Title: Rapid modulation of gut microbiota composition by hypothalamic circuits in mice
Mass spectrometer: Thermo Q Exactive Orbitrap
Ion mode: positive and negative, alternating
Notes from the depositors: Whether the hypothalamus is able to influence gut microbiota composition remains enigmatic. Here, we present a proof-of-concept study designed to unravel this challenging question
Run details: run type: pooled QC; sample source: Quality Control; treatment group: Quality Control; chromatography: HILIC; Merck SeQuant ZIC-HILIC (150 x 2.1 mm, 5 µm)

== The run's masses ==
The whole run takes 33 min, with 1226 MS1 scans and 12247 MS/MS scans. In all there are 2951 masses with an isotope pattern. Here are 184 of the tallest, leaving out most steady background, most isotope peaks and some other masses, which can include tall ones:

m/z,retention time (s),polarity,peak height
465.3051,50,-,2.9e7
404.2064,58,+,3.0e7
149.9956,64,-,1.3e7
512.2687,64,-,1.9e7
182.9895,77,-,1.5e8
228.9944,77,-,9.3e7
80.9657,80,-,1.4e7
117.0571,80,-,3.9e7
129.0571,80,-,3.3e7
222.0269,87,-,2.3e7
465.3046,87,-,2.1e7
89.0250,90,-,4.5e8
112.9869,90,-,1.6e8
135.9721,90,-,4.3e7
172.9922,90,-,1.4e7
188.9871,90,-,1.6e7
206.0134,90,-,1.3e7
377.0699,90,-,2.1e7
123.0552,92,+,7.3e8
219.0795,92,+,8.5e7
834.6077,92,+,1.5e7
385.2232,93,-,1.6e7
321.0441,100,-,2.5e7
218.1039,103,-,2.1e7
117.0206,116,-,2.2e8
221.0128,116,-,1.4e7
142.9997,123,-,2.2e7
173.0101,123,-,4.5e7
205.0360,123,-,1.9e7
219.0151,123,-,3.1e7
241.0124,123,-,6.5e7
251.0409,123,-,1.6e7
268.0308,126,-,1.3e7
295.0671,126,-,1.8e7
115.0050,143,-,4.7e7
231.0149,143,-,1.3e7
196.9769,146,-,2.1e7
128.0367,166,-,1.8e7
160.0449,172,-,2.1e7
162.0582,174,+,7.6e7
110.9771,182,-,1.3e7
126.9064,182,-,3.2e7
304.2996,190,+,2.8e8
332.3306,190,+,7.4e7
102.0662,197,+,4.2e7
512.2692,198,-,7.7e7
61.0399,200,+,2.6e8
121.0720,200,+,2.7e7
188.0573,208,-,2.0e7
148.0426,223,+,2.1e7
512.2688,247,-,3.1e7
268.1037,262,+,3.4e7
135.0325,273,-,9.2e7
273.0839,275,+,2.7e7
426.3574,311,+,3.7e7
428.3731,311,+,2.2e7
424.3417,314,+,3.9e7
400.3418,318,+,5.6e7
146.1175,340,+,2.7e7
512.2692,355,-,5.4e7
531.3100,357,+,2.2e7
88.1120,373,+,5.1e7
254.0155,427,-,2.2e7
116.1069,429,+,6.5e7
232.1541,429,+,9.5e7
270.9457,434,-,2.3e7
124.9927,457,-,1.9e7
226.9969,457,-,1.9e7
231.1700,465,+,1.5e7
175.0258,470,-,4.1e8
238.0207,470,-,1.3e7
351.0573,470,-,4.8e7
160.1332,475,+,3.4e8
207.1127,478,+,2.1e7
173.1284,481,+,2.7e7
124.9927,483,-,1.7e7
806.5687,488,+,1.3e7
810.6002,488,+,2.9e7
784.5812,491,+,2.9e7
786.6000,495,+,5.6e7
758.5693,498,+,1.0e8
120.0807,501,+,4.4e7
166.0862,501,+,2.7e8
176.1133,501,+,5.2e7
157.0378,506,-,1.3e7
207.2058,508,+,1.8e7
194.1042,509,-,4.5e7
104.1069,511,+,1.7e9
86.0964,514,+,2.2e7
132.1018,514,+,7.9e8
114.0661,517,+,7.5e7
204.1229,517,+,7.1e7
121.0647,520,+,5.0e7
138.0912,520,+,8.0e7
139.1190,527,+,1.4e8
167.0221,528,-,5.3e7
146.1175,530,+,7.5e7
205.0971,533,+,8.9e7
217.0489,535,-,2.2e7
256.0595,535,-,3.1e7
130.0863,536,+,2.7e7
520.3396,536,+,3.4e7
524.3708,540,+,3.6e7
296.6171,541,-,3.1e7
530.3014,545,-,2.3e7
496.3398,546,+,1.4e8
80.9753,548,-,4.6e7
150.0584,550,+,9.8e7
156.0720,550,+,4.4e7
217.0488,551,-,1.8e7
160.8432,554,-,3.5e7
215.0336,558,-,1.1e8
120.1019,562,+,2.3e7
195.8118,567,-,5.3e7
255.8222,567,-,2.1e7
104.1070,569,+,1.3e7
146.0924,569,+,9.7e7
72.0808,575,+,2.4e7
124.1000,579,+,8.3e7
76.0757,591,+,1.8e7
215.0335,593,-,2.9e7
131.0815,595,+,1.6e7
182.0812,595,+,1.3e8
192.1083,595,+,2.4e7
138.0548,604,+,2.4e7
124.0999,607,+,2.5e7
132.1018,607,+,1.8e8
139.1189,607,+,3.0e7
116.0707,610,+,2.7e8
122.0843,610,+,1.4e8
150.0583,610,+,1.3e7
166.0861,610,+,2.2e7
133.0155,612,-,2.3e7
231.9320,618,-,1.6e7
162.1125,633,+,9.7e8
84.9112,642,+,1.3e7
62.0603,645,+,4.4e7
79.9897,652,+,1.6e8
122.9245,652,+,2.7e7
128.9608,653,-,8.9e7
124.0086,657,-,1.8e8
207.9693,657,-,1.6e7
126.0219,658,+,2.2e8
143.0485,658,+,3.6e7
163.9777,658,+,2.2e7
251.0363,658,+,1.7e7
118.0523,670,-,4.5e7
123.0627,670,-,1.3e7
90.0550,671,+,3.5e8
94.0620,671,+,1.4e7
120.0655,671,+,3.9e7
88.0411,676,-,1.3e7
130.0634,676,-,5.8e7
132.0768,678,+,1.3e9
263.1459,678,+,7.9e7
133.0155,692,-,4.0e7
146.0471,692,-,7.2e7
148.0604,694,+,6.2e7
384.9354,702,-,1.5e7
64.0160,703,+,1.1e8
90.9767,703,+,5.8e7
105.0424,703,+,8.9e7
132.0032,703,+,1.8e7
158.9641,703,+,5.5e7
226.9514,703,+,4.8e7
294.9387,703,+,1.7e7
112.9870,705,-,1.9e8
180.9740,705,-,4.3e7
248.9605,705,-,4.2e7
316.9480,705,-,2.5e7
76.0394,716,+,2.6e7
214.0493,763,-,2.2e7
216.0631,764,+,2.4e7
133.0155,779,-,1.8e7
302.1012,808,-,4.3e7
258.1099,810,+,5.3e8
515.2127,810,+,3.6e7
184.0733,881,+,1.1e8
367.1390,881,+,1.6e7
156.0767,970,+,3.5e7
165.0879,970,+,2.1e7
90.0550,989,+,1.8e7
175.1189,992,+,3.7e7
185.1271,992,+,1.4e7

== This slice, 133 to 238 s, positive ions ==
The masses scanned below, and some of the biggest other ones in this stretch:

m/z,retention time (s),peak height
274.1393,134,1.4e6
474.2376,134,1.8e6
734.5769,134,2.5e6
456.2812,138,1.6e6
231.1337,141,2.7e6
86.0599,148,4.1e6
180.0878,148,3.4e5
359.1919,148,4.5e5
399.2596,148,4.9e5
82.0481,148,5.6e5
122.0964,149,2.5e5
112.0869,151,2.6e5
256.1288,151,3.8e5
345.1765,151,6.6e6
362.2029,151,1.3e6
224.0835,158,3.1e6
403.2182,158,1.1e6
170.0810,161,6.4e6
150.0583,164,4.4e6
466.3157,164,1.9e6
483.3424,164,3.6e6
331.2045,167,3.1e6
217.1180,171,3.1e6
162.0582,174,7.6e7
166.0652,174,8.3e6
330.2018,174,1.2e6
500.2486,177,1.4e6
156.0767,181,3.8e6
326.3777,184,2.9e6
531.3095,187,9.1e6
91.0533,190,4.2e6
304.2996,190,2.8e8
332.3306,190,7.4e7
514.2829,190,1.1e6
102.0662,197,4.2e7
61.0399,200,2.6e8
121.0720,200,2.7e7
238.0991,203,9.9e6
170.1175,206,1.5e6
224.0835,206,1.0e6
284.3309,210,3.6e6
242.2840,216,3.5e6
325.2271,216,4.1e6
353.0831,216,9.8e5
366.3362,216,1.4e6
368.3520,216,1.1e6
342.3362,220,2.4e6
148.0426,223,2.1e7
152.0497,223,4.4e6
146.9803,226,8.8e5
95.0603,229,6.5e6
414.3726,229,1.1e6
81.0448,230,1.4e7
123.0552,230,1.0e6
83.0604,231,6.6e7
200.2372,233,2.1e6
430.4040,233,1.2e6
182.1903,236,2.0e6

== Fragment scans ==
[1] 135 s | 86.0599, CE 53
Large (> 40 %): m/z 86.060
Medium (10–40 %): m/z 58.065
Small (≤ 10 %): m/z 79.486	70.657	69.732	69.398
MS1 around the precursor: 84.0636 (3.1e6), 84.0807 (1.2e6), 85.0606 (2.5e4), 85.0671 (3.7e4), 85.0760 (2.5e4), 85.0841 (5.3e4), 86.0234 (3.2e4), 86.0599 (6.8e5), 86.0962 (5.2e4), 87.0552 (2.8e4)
Ion formula C4H8NO+; adduct and structure open. This scan alone may not settle the call. Estimated probability 0.97.
Annotated peaks: m/z 86.060 C4H8NO+ precursor | m/z 58.065 C3H8N+

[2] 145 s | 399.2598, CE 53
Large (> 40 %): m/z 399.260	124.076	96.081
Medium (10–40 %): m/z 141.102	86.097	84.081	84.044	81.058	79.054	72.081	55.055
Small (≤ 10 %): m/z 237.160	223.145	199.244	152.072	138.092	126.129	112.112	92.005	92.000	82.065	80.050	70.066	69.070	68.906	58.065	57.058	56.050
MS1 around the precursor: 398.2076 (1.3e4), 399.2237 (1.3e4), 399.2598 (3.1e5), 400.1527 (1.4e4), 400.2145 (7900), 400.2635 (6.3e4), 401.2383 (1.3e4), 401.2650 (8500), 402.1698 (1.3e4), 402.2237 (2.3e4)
Candidate ion formulas, none certain: C19H35N4O5+ 0.59. Top candidate: [M+H]+ of C19H34N4O5. Assuming C19H35N4O5+: fragment formulas: 237.160 C13H21N2O2+, 223.145 C12H19N2O2+, 141.102 C7H13N2O+, 138.092 C8H12NO+, 126.129 C8H16N+, 124.076 C7H10NO+, 112.112 C7H14N+, 96.081 C6H10N+, 86.097 C5H12N+, 84.081 C5H10N+, 84.044 C4H6NO+, 82.065 C5H8N+, 80.050 C5H6N+, 79.054 C6H7+, 72.081 C4H10N+, 70.066 C4H8N+, 69.070 C5H9+, 58.065 C3H8N+, 56.050 C3H6N+, 55.055 C4H7+. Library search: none.

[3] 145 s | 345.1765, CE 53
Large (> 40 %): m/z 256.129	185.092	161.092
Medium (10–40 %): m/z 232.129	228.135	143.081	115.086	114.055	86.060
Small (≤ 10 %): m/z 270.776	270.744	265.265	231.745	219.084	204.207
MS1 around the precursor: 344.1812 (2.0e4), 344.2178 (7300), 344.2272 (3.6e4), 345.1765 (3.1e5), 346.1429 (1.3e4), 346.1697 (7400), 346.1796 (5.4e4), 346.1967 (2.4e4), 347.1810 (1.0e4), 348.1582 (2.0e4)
[M+H]+ of C14H24N4O6; probably CC(=O)NC(C)C(=O)NC(C)C(=O)NC(C)C(=O)NC(C)C(=O)O or a near isomer. Estimated probability 0.74.
Annotated peaks: m/z 256.129 C11H18N3O4+ | m/z 232.129 C9H18N3O4+ | m/z 228.135 C10H18N3O3+ | m/z 185.092 C8H13N2O3+ | m/z 161.092 C6H13N2O3+ | m/z 143.081 C6H11N2O2+ | m/z 115.086 C5H11N2O+ | m/z 114.055 C5H8NO2+ | m/z 86.060 C4H8NO+

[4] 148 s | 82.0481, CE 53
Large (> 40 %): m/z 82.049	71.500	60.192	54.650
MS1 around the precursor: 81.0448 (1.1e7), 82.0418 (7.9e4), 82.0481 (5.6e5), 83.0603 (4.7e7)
Ion formula C4H5N2+; adduct and structure open. The selected precursor is its M+1 isotope peak.

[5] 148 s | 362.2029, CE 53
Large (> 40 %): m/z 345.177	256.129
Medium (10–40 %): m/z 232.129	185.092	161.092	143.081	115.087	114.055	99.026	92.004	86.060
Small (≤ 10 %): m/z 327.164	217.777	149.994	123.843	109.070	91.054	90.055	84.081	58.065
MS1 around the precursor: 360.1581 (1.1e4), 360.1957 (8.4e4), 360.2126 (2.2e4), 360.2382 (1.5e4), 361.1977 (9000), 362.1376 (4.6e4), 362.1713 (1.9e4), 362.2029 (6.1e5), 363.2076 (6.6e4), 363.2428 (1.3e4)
Elutes with scan 3, and the two masses fit one molecule, C14H24N4O6, as [M+H]+ there and [M+NH4]+ here. [M+NH4]+ of C14H24N4O6; a weak lead is CC(=O)NC(C)C(=O)NC(C)C(=O)NC(C)C(=O)NC(C)C(=O)O or something close to it. Estimated probability 0.64.
Annotated peaks: m/z 345.177 C14H25N4O6+ | m/z 256.129 C11H18N3O4+ | m/z 232.129 C9H18N3O4+ | m/z 185.092 C8H13N2O3+ | m/z 161.092 C6H13N2O3+ | m/z 143.081 C6H11N2O2+ | m/z 115.087 C5H11N2O+ | m/z 114.055 C5H8NO2+ | m/z 90.055 C3H8NO2+ | m/z 86.060 C4H8NO+ | m/z 58.065 C3H8N+

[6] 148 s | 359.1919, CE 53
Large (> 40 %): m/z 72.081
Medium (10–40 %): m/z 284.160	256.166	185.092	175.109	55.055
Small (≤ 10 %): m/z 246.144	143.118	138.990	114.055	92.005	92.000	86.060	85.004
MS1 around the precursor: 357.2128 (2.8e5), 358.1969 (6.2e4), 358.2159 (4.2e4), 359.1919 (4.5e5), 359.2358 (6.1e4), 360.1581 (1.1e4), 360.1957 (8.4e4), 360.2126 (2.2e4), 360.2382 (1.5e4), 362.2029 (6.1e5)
C15H27N4O6+; most likely C15H26N4O6 as [M+H]+. No structure assigned. Estimated probability 0.97.
Annotated peaks: m/z 284.160 C13H22N3O4+ | m/z 256.166 C12H22N3O3+ | m/z 185.092 C8H13N2O3+ | m/z 175.109 C7H15N2O3+ | m/z 143.118 C7H15N2O+ | m/z 114.055 C5H8NO2+ | m/z 86.060 C4H8NO+ | m/z 85.004 C2HN2O2+ | m/z 72.081 C4H10N+ | m/z 55.055 C4H7+
Chance of each structure for C15H26N4O6 [M+H]+: CC(=O)NC(C)C(=O)NC(C)C(=O)NC(C(=O)NCC(=O)O)C(C)C (in silico), p=20% | not listed, p=80%

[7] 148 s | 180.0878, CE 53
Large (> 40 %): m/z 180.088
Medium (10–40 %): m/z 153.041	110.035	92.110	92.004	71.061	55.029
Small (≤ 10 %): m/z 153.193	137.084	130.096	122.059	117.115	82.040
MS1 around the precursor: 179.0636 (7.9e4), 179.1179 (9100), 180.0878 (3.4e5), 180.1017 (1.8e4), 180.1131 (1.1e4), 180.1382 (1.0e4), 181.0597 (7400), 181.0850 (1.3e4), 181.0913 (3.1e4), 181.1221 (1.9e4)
C7H10N5O+; most likely C7H9N5O as [M+H]+. No structure assigned.

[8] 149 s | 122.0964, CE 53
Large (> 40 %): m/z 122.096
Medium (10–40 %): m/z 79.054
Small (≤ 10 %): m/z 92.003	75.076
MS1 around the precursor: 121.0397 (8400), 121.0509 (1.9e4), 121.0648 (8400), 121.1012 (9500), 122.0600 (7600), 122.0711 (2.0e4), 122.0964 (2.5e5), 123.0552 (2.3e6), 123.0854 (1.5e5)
Ion formula C8H12N+; adduct and structure open.

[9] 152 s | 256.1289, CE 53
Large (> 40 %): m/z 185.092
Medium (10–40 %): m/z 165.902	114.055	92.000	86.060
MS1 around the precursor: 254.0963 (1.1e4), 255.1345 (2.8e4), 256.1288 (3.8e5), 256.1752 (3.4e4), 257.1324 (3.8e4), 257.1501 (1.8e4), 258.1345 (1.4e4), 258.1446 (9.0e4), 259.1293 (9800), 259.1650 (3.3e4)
Comes out with scan 3, which has this ion among its fragments, so it may be a piece formed before the scan. From this scan alone: Ion formula probably C11H18N3O4+. May be an in-source fragment. Estimated probability 0.79.
Annotated peaks: m/z 185.092 C8H13N2O3+ | m/z 114.055 C5H8NO2+ | m/z 92.000 C4N2O+• | m/z 86.060 C4H8NO+

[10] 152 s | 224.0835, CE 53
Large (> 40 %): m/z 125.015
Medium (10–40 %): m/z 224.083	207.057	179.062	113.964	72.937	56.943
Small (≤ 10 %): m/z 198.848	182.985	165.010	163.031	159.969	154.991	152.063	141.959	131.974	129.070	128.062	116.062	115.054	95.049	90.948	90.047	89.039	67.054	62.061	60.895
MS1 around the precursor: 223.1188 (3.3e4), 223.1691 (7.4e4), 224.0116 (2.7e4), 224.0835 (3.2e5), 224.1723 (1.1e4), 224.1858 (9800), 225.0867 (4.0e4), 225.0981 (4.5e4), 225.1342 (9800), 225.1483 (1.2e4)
Ion formula C12H15ClNO+; adduct and structure open. Estimated probability 1.00. Class: Benzene and substituted derivatives.
Annotated peaks: m/z 224.083 C12H15ClNO+ precursor | m/z 207.057 C12H12ClO+ | m/z 179.062 C11H12Cl+ | m/z 165.010 C9H6ClO+ | m/z 163.031 C10H8Cl+ | m/z 129.070 C10H9+ | m/z 125.015 C7H6Cl+ | m/z 115.054 C9H7+ | m/z 95.049 C6H7O+ | m/z 89.039 C7H5+ | m/z 67.054 C5H7+

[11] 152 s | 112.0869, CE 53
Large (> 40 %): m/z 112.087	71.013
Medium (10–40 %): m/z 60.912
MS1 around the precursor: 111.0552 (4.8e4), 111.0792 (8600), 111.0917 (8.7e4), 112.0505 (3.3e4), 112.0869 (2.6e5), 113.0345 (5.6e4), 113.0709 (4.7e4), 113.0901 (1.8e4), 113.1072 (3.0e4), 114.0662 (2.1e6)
Ion formula probably C5H10N3+. Another ion of the same compound would help confirm this. Some main peaks are unassigned, so the spectrum may be mixed.

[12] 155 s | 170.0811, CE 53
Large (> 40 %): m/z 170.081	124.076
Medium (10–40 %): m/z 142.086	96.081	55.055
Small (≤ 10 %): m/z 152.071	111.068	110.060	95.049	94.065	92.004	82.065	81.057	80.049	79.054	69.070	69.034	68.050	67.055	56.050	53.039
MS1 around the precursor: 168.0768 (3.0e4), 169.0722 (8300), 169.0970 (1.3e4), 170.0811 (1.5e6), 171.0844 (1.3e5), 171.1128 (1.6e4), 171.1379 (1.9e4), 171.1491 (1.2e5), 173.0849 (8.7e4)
Ion formula C8H12NO3+; adduct and structure open. Estimated probability 1.00.
Annotated peaks: m/z 170.081 C8H12NO3+ precursor | m/z 142.086 C7H12NO2+ | m/z 124.076 C7H10NO+ | m/z 96.081 C6H10N+ | m/z 95.049 C6H7O+ | m/z 82.065 C5H8N+ | m/z 80.049 C5H6N+ | m/z 79.054 C6H7+ | m/z 69.034 C4H5O+ | m/z 67.055 C5H7+ | m/z 55.055 C4H7+

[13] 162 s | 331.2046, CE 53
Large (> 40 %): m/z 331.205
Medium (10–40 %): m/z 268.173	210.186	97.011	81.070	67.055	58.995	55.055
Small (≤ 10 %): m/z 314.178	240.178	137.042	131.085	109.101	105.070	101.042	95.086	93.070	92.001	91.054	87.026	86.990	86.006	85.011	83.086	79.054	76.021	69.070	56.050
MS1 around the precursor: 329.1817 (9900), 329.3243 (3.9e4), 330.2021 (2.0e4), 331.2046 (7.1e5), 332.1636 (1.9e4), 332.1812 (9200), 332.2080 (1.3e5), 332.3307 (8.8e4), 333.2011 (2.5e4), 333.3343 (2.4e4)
C16H31N2O3S+; most likely C16H30N2O3S as [M+H]+. No structure assigned. Estimated probability 0.81.
Annotated peaks: m/z 331.205 C16H31N2O3S+ precursor | m/z 314.178 C16H28NO3S+ | m/z 268.173 C15H26NOS+ | m/z 240.178 C14H26NS+ | m/z 210.186 C13H24NO+ | m/z 137.042 C8H9S+ | m/z 131.085 C10H11+ | m/z 109.101 C8H13+ | m/z 105.070 C8H9+ | m/z 101.042 C5H9S+ | m/z 97.011 C5H5S+ | m/z 95.086 C7H11+ | m/z 93.070 C7H9+ | m/z 92.001 C4N2O+• | m/z 91.054 C7H7+ | m/z 87.026 C4H7S+ | m/z 86.990 C3H3OS+ | m/z 86.006 C3H4NS+ | m/z 85.011 C4H5S+ | m/z 83.086 C6H11+ | m/z 81.070 C6H9+ | m/z 79.054 C6H7+ | m/z 76.021 C2H6NS+ | m/z 69.070 C5H9+ | m/z 67.055 C5H7+ | m/z 58.995 C2H3S+ | m/z 56.050 C3H6N+ | m/z 55.055 C4H7+

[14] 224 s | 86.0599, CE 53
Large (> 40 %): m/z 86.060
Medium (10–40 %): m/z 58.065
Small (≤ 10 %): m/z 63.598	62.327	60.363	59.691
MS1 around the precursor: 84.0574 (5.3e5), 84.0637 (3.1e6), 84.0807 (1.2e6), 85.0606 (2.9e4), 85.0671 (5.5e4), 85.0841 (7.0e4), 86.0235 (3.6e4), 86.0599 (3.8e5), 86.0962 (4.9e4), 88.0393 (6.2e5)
Ion formula C4H8NO+; adduct and structure open. This scan alone may not settle the call. Estimated probability 0.97.
Annotated peaks: m/z 86.060 C4H8NO+ precursor | m/z 58.065 C3H8N+

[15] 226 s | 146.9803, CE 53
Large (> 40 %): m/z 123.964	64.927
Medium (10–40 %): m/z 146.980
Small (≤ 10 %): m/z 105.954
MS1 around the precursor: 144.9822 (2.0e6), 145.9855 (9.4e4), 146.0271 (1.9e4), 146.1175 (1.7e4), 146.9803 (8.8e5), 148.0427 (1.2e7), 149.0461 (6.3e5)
Reads as inorganic or metal-containing ion. Estimated probability 0.80.

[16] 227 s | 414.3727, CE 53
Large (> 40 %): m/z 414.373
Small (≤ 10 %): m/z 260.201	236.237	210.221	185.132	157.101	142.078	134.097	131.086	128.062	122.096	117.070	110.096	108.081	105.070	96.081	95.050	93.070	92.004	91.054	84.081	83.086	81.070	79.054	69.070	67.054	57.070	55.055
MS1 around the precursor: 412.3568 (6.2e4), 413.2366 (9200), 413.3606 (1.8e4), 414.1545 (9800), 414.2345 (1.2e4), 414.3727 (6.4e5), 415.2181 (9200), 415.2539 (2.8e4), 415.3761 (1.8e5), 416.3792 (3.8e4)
Ion formula probably C28H48NO+. This scan alone may not settle the call. Estimated probability 0.79.
Annotated peaks: m/z 414.373 C28H48NO+ precursor | m/z 260.201 C17H26NO+ | m/z 236.237 C16H30N+ | m/z 210.221 C14H28N+ | m/z 185.132 C14H17+ | m/z 157.101 C12H13+ | m/z 142.078 C11H10+• | m/z 134.097 C9H12N+ | m/z 131.086 C10H11+ | m/z 128.062 C10H8+• | m/z 122.096 C8H12N+ | m/z 117.070 C9H9+ | m/z 110.096 C7H12N+ | m/z 108.081 C7H10N+ | m/z 105.070 C8H9+ | m/z 96.081 C6H10N+ | m/z 95.050 C6H7O+ | m/z 93.070 C7H9+ | m/z 91.054 C7H7+ | m/z 84.081 C5H10N+ | m/z 83.086 C6H11+ | m/z 81.070 C6H9+ | m/z 79.054 C6H7+ | m/z 69.070 C5H9+ | m/z 67.054 C5H7+ | m/z 57.070 C4H9+ | m/z 55.055 C4H7+

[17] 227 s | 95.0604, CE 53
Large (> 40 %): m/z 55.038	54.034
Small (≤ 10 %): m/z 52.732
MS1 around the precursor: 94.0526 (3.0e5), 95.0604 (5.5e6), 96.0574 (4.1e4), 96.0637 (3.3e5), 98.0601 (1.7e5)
Ion formula C5H7N2+; adduct and structure open. Some main peaks are unassigned, so the spectrum may be mixed.

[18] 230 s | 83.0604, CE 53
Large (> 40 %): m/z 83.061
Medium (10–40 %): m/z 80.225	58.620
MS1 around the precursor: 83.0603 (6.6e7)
Ion formula C4H7N2+; adduct and structure open. This scan alone may not settle the call.

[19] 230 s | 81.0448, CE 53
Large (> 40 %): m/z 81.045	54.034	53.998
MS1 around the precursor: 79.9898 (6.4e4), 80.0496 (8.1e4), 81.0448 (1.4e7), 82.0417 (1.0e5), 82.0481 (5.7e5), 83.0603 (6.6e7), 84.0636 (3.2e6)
C4H5N2+; most likely C4H4N2 as [M+H]+. No structure assigned. Estimated probability 0.88.
Annotated peaks: m/z 81.045 C4H5N2+ precursor | m/z 54.034 C3H4N+
Chance of each structure for C4H4N2 [M+H]+: Pyrimidine, c1cncnc1, p=29% | Pyridazine, c1ccnnc1, p=7% | Pyrazine, c1cnccn1, p=7% | not listed, p=57%

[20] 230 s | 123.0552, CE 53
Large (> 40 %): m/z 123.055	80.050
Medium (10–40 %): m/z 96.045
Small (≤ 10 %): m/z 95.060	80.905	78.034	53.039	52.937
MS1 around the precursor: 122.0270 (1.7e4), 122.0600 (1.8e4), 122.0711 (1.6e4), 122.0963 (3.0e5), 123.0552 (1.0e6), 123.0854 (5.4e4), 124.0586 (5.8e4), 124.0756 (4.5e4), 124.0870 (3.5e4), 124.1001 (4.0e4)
[M+H]+ of C6H6N2O; probably Nicotinamide, NC(=O)c1cccnc1 or a near isomer. Estimated probability 0.77. Class: Pyridines and derivatives.
Annotated peaks: m/z 123.055 C6H7N2O+ precursor | m/z 96.045 C5H6NO+ | m/z 95.060 C5H7N2+ | m/z 80.050 C5H6N+ | m/z 78.034 C5H4N+ | m/z 53.039 C4H5+
Chance of each structure for C6H6N2O [M+H]+: Nicotinamide, NC(=O)c1cccnc1, p=46% | not listed, p=54%

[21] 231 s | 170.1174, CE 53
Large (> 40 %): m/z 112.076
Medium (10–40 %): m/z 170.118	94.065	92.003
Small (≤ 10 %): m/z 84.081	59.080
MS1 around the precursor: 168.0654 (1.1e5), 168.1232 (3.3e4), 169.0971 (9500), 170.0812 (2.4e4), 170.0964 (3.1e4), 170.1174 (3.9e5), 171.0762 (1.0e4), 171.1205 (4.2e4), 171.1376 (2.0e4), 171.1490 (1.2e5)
C9H16NO2+; most likely C9H15NO2 as [M+H]+. No structure assigned. Estimated probability 0.86.
Annotated peaks: m/z 170.118 C9H16NO2+ precursor | m/z 112.076 C6H10NO+ | m/z 94.065 C6H8N+ | m/z 84.081 C5H10N+
Chance of each structure for C9H15NO2 [M+H]+: C=CC1NCC2OC(C)(C)OC12, p=6% | 4,4-dimethyl-3,5-dioxa-8-azatricyclo[5.2.1.02,6]decane, CC1(C)OC2C3CNC(C3)C2O1, p=4% | not listed, p=90%

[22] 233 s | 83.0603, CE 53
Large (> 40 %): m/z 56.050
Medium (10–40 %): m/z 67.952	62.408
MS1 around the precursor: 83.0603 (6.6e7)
[M+H]+ of C4H6N2; best candidate, uncertain: Fomepizole, Cc1cn[nH]c1. This scan alone may not settle the call. Estimated probability 0.60.
Annotated peaks: m/z 56.050 C3H6N+
Chance of each structure for C4H6N2 [M+H]+: Fomepizole, Cc1cn[nH]c1, p=60% | 4-methylimidazole, Cc1cnc[nH]1, p=8% | not listed, p=32%

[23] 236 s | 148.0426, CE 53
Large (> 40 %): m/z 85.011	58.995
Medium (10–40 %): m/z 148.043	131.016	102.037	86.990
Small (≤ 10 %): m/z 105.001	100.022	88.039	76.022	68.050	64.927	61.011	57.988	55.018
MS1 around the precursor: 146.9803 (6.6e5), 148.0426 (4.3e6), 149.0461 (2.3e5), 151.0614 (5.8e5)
Likely 2-methyl-1,3-thiazolidine-4-carboxylic acid, CC1NC(C(=O)O)CS1 (C5H9NO2S, [M+H]+). Estimated probability 0.71. Class: Carboxylic acids and derivatives.
Annotated peaks: m/z 148.043 C5H10NO2S+ precursor | m/z 131.016 C5H7O2S+ | m/z 105.001 C3H5O2S+ | m/z 102.037 C4H8NS+ | m/z 86.990 C3H3OS+ | m/z 85.011 C4H5S+ | m/z 76.022 C2H6NS+ | m/z 58.995 C2H3S+
Chance of each structure for C5H9NO2S [M+H]+: 2-methyl-1,3-thiazolidine-4-carboxylic acid, CC1NC(C(=O)O)CS1, p=71% | not listed, p=29%

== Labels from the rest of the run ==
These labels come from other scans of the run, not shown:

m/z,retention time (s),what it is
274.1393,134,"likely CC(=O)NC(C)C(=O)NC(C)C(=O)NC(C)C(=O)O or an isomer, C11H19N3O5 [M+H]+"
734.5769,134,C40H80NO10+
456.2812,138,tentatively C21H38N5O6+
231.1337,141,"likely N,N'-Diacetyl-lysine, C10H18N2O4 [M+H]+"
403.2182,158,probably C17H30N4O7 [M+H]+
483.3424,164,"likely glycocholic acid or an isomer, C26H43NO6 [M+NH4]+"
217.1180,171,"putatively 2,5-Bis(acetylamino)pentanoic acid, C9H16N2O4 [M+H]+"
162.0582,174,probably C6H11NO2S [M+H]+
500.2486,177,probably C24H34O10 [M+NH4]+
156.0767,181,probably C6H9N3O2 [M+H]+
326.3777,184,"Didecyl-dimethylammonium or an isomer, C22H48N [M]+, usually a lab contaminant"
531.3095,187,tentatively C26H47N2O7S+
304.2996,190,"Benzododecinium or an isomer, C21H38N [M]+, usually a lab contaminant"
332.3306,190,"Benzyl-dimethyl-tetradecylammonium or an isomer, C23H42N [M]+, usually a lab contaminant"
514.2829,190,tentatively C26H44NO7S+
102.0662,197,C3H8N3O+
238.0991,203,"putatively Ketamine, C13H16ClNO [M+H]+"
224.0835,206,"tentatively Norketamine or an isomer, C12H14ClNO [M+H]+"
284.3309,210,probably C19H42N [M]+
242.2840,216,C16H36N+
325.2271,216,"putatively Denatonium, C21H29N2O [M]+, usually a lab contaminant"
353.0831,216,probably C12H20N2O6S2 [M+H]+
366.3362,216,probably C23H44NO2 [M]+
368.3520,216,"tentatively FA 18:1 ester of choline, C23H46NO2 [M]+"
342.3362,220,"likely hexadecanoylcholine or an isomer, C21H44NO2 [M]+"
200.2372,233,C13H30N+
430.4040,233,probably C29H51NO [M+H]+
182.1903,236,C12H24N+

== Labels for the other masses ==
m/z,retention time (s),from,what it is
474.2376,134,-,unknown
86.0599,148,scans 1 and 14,probably C4H8NO+
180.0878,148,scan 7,probably C7H9N5O [M+H]+
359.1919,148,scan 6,probably C15H26N4O6 [M+H]+
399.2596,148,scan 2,unknown
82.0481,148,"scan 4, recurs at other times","perhaps an isotope peak of C4H5N2+ (perhaps background, or a peak's tail)"
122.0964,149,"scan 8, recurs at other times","probably C8H12N+ (perhaps background, or a peak's tail)"
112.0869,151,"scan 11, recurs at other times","tentatively C5H10N3+ (the spectrum may be mixed) (perhaps background, or a peak's tail)"
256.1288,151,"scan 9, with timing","C11H18N3O4+, probably an in-source fragment of the molecule that gives 345.1765 (C14H24N4O6)"
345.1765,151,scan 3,"likely CC(=O)NC(C)C(=O)NC(C)C(=O)NC(C)C(=O)NC(C)C(=O)O or an isomer, C14H24N4O6 [M+H]+"
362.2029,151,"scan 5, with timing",probably [M+NH4]+ of the molecule that gives 345.1765 (C14H24N4O6)
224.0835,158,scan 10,C12H15ClNO+
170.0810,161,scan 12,C8H12NO3+
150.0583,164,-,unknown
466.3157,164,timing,probably [M+H]+ of the molecule that gives 483.3424 (likely glycocholic acid or an isomer)
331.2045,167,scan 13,probably C16H30N2O3S [M+H]+
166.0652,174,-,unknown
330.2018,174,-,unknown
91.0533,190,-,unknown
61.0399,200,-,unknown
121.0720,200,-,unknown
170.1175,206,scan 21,probably C9H15NO2 [M+H]+
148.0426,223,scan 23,"likely 2-methyl-1,3-thiazolidine-4-carboxylic acid, C5H9NO2S [M+H]+"
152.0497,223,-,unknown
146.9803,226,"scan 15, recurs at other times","probably an inorganic or metal-containing ion (perhaps background, or a peak's tail)"
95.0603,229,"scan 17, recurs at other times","probably C5H7N2+ (the spectrum may be mixed) (perhaps background, or a peak's tail)"
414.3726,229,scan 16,tentatively C28H48NO+
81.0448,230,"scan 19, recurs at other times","probably C4H4N2 [M+H]+ (perhaps background, or a peak's tail)"
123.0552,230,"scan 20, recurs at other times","likely Nicotinamide or an isomer, C6H6N2O [M+H]+ (perhaps background, or a peak's tail)"
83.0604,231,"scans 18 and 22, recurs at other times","tentatively Fomepizole, C4H6N2 [M+H]+ (perhaps background, or a peak's tail)"

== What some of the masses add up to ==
- At 151 s, 3 masses probably come from one molecule, likely CC(=O)NC(C)C(=O)NC(C)C(=O)NC(C)C(=O)NC(C)C(=O)O or an isomer (C14H24N4O6): 345.1765 [M+H]+, 362.2029 [M+NH4]+ and 256.1288 fragment.
- At 164 s, 2 masses probably come from one molecule, likely glycocholic acid or an isomer (C26H43NO6): 483.3424 [M+NH4]+ and 466.3157 [M+H]+.